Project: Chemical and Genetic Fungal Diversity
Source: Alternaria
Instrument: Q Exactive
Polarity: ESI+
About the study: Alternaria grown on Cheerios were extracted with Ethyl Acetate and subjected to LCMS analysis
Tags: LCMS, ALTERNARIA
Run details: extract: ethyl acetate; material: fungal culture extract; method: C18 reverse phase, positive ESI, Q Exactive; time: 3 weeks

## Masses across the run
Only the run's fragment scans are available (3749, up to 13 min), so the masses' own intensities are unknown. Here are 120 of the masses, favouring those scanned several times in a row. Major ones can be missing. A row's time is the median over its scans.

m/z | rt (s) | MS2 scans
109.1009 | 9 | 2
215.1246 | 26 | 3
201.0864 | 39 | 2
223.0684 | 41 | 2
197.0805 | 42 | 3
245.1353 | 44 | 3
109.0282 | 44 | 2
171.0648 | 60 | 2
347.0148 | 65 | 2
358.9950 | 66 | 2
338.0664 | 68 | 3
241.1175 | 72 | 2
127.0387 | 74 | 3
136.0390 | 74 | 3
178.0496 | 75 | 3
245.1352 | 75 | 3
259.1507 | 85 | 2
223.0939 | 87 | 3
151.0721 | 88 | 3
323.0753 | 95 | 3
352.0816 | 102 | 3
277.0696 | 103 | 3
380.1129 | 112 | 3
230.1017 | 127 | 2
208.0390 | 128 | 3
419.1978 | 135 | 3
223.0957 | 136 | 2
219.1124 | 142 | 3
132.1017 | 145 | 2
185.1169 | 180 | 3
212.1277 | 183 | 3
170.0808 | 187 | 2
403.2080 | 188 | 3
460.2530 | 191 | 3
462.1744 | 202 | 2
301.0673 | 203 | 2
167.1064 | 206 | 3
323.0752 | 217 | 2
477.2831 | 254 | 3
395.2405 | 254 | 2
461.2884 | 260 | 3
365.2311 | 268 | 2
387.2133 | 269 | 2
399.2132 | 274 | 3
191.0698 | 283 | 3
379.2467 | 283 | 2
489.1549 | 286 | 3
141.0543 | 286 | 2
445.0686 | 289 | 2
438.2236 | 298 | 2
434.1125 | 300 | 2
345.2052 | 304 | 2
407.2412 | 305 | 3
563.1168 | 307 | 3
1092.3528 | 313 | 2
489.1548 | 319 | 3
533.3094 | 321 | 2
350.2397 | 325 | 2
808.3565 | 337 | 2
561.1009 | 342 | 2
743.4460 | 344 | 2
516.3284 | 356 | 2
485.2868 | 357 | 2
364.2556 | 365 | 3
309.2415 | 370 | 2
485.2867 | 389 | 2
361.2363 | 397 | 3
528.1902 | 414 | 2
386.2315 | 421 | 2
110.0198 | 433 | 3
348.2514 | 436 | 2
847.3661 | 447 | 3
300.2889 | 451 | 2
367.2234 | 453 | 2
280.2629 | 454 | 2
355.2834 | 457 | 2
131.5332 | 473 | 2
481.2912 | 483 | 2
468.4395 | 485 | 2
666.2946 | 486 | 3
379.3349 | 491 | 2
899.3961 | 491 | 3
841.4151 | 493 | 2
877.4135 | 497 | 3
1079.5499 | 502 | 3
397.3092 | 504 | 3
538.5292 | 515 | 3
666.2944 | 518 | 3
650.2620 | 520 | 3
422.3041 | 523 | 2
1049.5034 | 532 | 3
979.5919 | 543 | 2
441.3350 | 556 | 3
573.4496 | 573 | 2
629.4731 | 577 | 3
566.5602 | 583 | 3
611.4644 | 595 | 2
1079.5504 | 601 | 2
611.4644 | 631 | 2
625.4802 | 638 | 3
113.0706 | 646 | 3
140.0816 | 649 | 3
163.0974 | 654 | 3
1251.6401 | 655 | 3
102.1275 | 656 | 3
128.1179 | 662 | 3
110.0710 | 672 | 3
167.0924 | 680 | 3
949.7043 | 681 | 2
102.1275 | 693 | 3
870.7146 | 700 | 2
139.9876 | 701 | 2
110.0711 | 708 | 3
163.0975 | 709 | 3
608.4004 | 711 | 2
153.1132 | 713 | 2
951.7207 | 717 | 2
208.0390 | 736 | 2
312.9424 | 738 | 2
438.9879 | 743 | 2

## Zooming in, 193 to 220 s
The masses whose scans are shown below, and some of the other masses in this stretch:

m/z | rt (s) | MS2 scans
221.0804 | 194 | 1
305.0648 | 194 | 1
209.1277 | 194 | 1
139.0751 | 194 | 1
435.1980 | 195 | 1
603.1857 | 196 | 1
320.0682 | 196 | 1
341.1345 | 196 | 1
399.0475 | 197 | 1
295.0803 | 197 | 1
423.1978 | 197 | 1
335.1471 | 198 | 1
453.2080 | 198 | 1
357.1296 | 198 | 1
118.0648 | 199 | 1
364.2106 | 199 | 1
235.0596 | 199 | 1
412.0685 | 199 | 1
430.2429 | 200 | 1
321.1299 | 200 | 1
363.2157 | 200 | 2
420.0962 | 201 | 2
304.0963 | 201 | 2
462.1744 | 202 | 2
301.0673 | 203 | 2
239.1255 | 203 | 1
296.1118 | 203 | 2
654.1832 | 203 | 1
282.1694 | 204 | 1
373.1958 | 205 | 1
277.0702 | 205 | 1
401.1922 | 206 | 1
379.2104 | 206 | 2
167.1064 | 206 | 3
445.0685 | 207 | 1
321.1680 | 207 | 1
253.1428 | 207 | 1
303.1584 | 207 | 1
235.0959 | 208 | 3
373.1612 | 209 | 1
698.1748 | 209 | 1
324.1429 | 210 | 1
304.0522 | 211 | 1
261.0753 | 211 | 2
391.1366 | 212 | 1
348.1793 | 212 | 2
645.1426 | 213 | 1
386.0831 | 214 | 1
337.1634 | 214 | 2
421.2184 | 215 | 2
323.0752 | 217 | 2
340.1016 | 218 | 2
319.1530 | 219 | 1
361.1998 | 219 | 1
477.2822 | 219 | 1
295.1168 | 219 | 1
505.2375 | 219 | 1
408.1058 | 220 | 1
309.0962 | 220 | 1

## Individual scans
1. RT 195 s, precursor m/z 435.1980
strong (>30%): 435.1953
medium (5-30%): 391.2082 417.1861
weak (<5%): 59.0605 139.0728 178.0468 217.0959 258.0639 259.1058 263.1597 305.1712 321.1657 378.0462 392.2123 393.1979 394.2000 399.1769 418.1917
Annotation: Ranked ion formulas (unconfirmed): C19H27N6O6+, score 0.09. Precursor loses 2 H2O to 399.1769, CO2 to 391.2082. Fragments with one fitting formula: 59.0605 C2H7N2+.

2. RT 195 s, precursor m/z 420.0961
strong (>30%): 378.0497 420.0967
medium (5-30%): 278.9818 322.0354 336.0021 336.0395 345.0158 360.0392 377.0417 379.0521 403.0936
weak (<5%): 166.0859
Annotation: Likely iron adduct ion: FeC18H24N2O6+.

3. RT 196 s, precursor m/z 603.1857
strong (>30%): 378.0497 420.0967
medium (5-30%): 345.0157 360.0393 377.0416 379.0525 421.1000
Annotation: Best ion formula, uncertain: C28H34NaO13+. The selected precursor is its M+2 isotope peak.

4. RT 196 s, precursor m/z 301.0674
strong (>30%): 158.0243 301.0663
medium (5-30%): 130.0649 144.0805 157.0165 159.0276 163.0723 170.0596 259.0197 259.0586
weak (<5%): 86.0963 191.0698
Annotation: The ion is C14H14NaO6+. Another ion of the same compound would help confirm this. Much of the strong signal is not assigned to this ion.

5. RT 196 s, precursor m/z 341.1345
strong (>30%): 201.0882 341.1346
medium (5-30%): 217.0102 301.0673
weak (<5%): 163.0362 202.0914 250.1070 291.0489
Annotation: Best ion formula, uncertain: C18H22NaO5+. Another ion of the same compound would help confirm this.
Fragment ions:
341.1346 C18H22NaO5+ precursor
217.0102 C9H6NaO5+
201.0882 C11H14NaO2+
163.0362 C7H8NaO3+

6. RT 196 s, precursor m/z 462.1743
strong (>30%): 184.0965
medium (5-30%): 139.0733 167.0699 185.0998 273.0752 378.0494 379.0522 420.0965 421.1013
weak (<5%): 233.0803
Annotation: C23H28NO9+; most likely C23H27NO9 as [M+H]+. No structure assigned. This scan alone may not settle the call.
Fragment ions:
273.0752 C15H13O5+
233.0803 C13H13O4+
184.0965 C9H14NO3+
167.0699 C9H11O3+

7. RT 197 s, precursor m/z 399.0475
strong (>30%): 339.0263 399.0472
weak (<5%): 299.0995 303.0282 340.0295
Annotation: C15H18Cl2N2NaO5+; most likely C15H18Cl2N2O5 as [M+Na]+. No structure assigned. Another ion of the same compound would help confirm this.
Fragment ions:
399.0472 C15H18Cl2N2NaO5+ precursor
339.0263 C13H14Cl2N2NaO3+
303.0282 C12H13Cl2N2O3+
299.0995 C14H16N2NaO4+

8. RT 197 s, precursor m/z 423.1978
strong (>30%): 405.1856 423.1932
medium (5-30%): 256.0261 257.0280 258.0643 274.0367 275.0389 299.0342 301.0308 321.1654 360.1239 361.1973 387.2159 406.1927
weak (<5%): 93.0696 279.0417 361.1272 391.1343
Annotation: Fragments with one fitting formula: 93.0696 C7H9+.

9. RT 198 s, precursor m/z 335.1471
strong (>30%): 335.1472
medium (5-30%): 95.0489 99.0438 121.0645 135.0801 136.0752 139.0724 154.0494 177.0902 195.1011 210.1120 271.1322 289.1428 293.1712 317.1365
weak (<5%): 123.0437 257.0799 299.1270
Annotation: Best ion formula, uncertain: C18H23O6+. This scan alone may not settle the call.
Ranked candidates for C18H22O6 [M+H]+:
COc1cc(C=CCCCCC=CC2OC2CO)oc(=O)c1C=O (in silico), p=0.08
Tetrodecamycin, C=C1OC(=O)C2=C1OC1C(O)C3(O)CCCCC3C(C)(C2=O)C1C, p=0.05
something else, p=0.87
Fragment ions:
335.1472 C18H23O6+ precursor
317.1365 C18H21O5+
299.1270 C18H19O4+
289.1428 C17H21O4+
271.1322 C17H19O3+
257.0799 C15H13O4+
195.1011 C11H15O3+
177.0902 C11H13O2+
135.0801 C9H11O+
123.0437 C7H7O2+
121.0645 C8H9O+
99.0438 C5H7O2+
95.0489 C6H7O+

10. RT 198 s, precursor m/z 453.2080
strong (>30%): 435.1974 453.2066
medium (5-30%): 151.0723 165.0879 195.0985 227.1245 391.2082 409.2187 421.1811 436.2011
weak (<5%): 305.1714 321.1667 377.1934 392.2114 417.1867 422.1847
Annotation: Best ion formula, uncertain: C21H34NaO9+. Another ion of the same compound would help confirm this.
Fragment ions:
453.2066 C21H34NaO9+ precursor
435.1974 C21H32NaO8+
421.1811 C20H30NaO8+
409.2187 C20H34NaO7+
391.2082 C20H32NaO6+
377.1934 C19H30NaO6+
321.1667 C16H26NaO5+
305.1714 C16H26NaO4+
227.1245 C10H20NaO4+
195.0985 C9H16NaO3+
165.0879 C8H14NaO2+
151.0723 C7H12NaO2+

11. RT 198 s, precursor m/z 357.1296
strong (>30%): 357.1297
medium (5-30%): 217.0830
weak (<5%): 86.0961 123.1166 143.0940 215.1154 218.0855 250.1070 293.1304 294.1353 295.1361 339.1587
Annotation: Best ion formula, uncertain: C18H22NaO6+.
Ranked candidates for C18H22O6 [M+Na]+:
COc1ccc(C(O)C(CO)Oc2ccccc2OC)cc1OC, p=0.20
something else, p=0.80
Fragment ions:
357.1297 C18H22NaO6+ precursor
217.0830 C11H14NaO3+
123.1166 C9H15+

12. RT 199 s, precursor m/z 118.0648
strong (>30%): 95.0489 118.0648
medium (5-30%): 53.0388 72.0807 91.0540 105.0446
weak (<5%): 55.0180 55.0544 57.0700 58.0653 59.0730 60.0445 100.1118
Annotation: Best ion formula, uncertain: C8H8N+.

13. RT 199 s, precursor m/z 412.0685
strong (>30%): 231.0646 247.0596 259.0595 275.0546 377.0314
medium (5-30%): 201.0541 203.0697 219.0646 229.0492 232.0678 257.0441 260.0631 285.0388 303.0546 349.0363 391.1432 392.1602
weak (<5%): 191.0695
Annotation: C17H18NO9S+; most likely C17H14O9S as [M+NH4]+. No structure assigned.
Fragment ions:
377.0314 C17H13O8S+
349.0363 C16H13O7S+
285.0388 C15H9O6+
275.0546 C14H11O6+
259.0595 C14H11O5+
257.0441 C14H9O5+
247.0596 C13H11O5+
231.0646 C13H11O4+
229.0492 C13H9O4+
219.0646 C12H11O4+
203.0697 C12H11O3+
201.0541 C12H9O3+
191.0695 C11H11O3+

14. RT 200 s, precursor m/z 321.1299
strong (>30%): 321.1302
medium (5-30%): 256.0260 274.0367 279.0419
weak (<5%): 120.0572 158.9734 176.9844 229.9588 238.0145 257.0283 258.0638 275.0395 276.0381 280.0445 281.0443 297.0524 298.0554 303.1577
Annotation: Best ion formula, uncertain: C15H22NaO6+. Another ion of the same compound would help confirm this.

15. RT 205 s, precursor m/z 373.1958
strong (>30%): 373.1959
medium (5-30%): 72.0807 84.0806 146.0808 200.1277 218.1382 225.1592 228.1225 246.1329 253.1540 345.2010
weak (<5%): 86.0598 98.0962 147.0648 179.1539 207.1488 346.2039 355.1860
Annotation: C17H29N2O7+; most likely C17H28N2O7 as [M+H]+. No structure assigned.
Fragment ions:
373.1959 C17H29N2O7+ precursor
355.1860 C17H27N2O6+
345.2010 C16H29N2O6+
253.1540 C13H21N2O3+
246.1329 C11H20NO5+
228.1225 C11H18NO4+
225.1592 C12H21N2O2+
218.1382 C10H20NO4+
207.1488 C12H19N2O+
200.1277 C10H18NO3+
179.1539 C11H19N2+
147.0648 C6H11O4+
146.0808 C6H12NO3+
98.0962 C6H12N+
86.0598 C4H8NO+
84.0806 C5H10N+
72.0807 C4H10N+

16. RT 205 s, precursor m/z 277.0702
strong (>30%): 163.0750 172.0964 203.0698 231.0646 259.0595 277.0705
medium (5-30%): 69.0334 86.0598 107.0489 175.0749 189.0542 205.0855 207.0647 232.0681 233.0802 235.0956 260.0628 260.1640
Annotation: C14H13O6+; most likely C14H12O6 as [M+H]+. No structure assigned.
Fragment ions:
277.0705 C14H13O6+ precursor
259.0595 C14H11O5+
233.0802 C13H13O4+
231.0646 C13H11O4+
207.0647 C11H11O4+
205.0855 C12H13O3+
203.0698 C12H11O3+
189.0542 C11H9O3+
175.0749 C11H11O2+
163.0750 C10H11O2+
107.0489 C7H7O+
69.0334 C4H5O+

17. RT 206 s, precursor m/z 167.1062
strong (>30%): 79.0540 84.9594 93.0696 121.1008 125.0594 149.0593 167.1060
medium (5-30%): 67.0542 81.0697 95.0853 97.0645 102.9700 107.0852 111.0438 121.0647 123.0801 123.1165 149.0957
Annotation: The ion is C10H15O2+.
Fragment ions:
167.1060 C10H15O2+ precursor
149.0957 C10H13O+
125.0594 C7H9O2+
123.1165 C9H15+
123.0801 C8H11O+
121.0647 C8H9O+
111.0438 C6H7O2+
107.0852 C8H11+
97.0645 C6H9O+
95.0853 C7H11+
93.0696 C7H9+
81.0697 C6H9+
79.0540 C6H7+
67.0542 C5H7+

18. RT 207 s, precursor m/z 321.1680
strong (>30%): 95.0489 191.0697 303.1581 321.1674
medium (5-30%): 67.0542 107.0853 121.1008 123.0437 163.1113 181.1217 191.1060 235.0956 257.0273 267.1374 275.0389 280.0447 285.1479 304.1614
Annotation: C18H25O5+; most likely C18H24O5 as [M+H]+. No structure assigned.
Fragment ions:
321.1674 C18H25O5+ precursor
303.1581 C18H23O4+
285.1479 C18H21O3+
267.1374 C18H19O2+
235.0956 C13H15O4+
191.1060 C12H15O2+
191.0697 C11H11O3+
181.1217 C11H17O2+
163.1113 C11H15O+
123.0437 C7H7O2+
107.0853 C8H11+
95.0489 C6H7O+
67.0542 C5H7+

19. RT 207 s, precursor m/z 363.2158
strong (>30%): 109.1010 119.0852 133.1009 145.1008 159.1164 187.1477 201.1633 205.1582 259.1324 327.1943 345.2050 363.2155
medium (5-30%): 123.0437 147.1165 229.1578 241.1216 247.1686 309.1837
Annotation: The ion is C21H31O5+.
Fragment ions:
363.2155 C21H31O5+ precursor
345.2050 C21H29O4+
327.1943 C21H27O3+
309.1837 C21H25O2+
259.1324 C16H19O3+
247.1686 C16H23O2+
229.1578 C16H21O+
205.1582 C14H21O+
201.1633 C15H21+
187.1477 C14H19+
159.1164 C12H15+
147.1165 C11H15+
145.1008 C11H13+
133.1009 C10H13+
123.0437 C7H7O2+
119.0852 C9H11+
109.1010 C8H13+

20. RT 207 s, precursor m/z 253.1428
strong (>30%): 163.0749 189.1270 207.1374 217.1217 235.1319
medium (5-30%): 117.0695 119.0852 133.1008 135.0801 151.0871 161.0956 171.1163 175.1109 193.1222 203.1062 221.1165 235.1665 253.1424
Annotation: C14H21O4+; most likely C14H20O4 as [M+H]+. No structure assigned.
Fragment ions:
253.1424 C14H21O4+ precursor
235.1319 C14H19O3+
221.1165 C13H17O3+
217.1217 C14H17O2+
207.1374 C13H19O2+
203.1062 C13H15O2+
193.1222 C12H17O2+
189.1270 C13H17O+
175.1109 C12H15O+
171.1163 C13H15+
163.0749 C10H11O2+
161.0956 C11H13O+
135.0801 C9H11O+
133.1008 C10H13+
119.0852 C9H11+
117.0695 C9H9+

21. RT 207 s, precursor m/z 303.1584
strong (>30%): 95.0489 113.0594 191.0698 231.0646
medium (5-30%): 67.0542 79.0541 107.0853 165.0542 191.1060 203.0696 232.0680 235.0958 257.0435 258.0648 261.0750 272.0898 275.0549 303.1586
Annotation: Comes out with scan 18, and the two masses fit one molecule, C18H24O5, as [M+H]+ there and [M+H-H2O]+ here. So this ion is probably C18H23O4+.
Fragment ions:
303.1586 C18H23O4+ precursor
235.0958 C13H15O4+
231.0646 C13H11O4+
203.0696 C12H11O3+
191.1060 C12H15O2+
191.0698 C11H11O3+
165.0542 C9H9O3+
113.0594 C6H9O2+
107.0853 C8H11+
95.0489 C6H7O+
79.0541 C6H7+
67.0542 C5H7+

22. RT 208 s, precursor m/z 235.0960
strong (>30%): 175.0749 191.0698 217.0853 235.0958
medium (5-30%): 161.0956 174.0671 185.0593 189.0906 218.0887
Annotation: The ion is C13H15O4+.
Fragment ions:
235.0958 C13H15O4+ precursor
217.0853 C13H13O3+
191.0698 C11H11O3+
189.0906 C12H13O2+
185.0593 C12H9O2+
175.0749 C11H11O2+
174.0671 C11H10O2+•
161.0956 C11H13O+

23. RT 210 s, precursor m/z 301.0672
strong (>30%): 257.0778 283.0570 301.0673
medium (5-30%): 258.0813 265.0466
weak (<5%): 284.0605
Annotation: C14H14NaO6+; most likely C14H14O6 as [M+Na]+. No structure assigned.
Ranked candidates for C14H14O6 [M+Na]+:
Alternarienonic acid, COc1cc(O)c(C(=O)O)c(C2=C(C)CC(O)C2=O)c1, p=0.12
COc1cc(O)c2c(c1)C(C(=O)O)=C(C)CC(O)C2=O, p=0.03
something else, p=0.85
Fragment ions:
301.0673 C14H14NaO6+ precursor
283.0570 C14H12NaO5+
257.0778 C13H14NaO4+

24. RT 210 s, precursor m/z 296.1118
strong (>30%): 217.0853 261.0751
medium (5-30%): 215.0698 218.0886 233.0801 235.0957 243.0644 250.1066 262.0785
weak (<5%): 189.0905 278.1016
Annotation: Comes out with scan 23, and together they fit one molecule, C14H14O6, as [M+Na]+ there and [M+NH4]+ here. So this ion is probably C14H18NO6+.
Fragment ions:
278.1016 C14H16NO5+
261.0751 C14H13O5+
250.1066 C13H16NO4+
243.0644 C14H11O4+
235.0957 C13H15O4+
233.0801 C13H13O4+
217.0853 C13H13O3+
215.0698 C13H11O3+
189.0905 C12H13O2+

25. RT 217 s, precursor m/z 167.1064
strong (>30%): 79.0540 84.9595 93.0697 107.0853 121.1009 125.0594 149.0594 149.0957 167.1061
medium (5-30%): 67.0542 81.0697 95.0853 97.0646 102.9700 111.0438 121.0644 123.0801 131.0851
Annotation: The ion is C10H15O2+.
Fragment ions:
167.1061 C10H15O2+ precursor
149.0957 C10H13O+
131.0851 C10H11+
125.0594 C7H9O2+
123.0801 C8H11O+
121.0644 C8H9O+
111.0438 C6H7O2+
107.0853 C8H11+
97.0646 C6H9O+
95.0853 C7H11+
93.0697 C7H9+
81.0697 C6H9+
79.0540 C6H7+
67.0542 C5H7+

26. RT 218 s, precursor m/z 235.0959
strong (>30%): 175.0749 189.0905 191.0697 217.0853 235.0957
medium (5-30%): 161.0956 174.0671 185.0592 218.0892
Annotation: The ion is C13H15O4+.
Fragment ions:
235.0957 C13H15O4+ precursor
217.0853 C13H13O3+
191.0697 C11H11O3+
189.0905 C12H13O2+
185.0592 C12H9O2+
175.0749 C11H11O2+
161.0956 C11H13O+

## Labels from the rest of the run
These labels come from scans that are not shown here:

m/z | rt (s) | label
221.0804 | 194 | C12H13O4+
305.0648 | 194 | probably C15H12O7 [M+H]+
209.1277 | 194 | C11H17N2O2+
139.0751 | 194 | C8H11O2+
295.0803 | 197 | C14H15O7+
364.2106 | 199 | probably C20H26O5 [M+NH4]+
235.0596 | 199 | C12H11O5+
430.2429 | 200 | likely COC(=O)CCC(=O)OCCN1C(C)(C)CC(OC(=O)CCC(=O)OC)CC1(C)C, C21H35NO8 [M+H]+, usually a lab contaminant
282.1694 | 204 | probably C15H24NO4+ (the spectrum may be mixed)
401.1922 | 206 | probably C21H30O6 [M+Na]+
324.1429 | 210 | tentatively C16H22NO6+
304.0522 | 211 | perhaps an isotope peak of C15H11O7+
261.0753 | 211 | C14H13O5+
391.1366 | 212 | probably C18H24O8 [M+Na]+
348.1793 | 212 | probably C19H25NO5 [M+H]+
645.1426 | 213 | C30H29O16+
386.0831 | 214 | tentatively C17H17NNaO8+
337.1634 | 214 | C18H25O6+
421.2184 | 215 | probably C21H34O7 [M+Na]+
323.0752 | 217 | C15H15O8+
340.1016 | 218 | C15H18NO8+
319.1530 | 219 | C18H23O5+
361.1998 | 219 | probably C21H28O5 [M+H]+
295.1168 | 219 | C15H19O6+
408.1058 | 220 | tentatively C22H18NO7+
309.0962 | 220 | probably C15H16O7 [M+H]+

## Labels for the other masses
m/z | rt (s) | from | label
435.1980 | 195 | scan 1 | not assigned
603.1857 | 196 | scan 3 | perhaps an isotope peak of C28H34NaO13+
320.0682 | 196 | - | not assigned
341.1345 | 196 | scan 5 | tentatively C18H22NaO5+
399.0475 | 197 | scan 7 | probably C15H18Cl2N2O5 [M+Na]+
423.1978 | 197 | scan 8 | not assigned
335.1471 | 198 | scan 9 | tentatively C18H23O6+
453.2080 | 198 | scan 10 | tentatively C21H34NaO9+
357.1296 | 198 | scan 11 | tentatively C18H22NaO6+
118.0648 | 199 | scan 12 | tentatively C8H8N+
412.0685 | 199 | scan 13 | probably C17H14O9S [M+NH4]+
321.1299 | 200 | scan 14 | tentatively C15H22NaO6+
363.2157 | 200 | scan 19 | C21H31O5+
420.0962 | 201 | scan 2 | probably an iron adduct ion
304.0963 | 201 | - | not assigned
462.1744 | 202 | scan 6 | probably C23H27NO9 [M+H]+
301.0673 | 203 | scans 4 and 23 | probably C14H14O6 [M+Na]+
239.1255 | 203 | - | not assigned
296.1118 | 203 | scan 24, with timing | probably [M+NH4]+ of the molecule that gives 301.0673 (C14H14O6)
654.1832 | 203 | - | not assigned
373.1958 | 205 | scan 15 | probably C17H28N2O7 [M+H]+
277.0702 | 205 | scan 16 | probably C14H12O6 [M+H]+
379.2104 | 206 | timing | probably [M+H]+ of the molecule that gives 401.1922 (C21H30O6)
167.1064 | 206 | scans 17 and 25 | C10H15O2+
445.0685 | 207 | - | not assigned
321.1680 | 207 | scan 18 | probably C18H24O5 [M+H]+
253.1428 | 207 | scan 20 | probably C14H20O4 [M+H]+
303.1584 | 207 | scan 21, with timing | probably [M+H-H2O]+ of the molecule that gives 321.1680 (C18H24O5)
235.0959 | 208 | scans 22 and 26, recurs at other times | C13H15O4+ (perhaps background, or a peak's tail)
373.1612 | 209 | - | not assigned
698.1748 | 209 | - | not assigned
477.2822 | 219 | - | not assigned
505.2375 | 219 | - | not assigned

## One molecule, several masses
- At 203 s, 2 masses probably come from one molecule, C14H14O6: 301.0673 [M+Na]+ and 296.1118 [M+NH4]+.
- At 206 s, 2 masses probably come from one molecule, C21H30O6: 401.1922 [M+Na]+ and 379.2104 [M+H]+.
- At 207 s, 2 masses probably come from one molecule, C18H24O5: 321.1680 [M+H]+ and 303.1584 [M+H-H2O]+.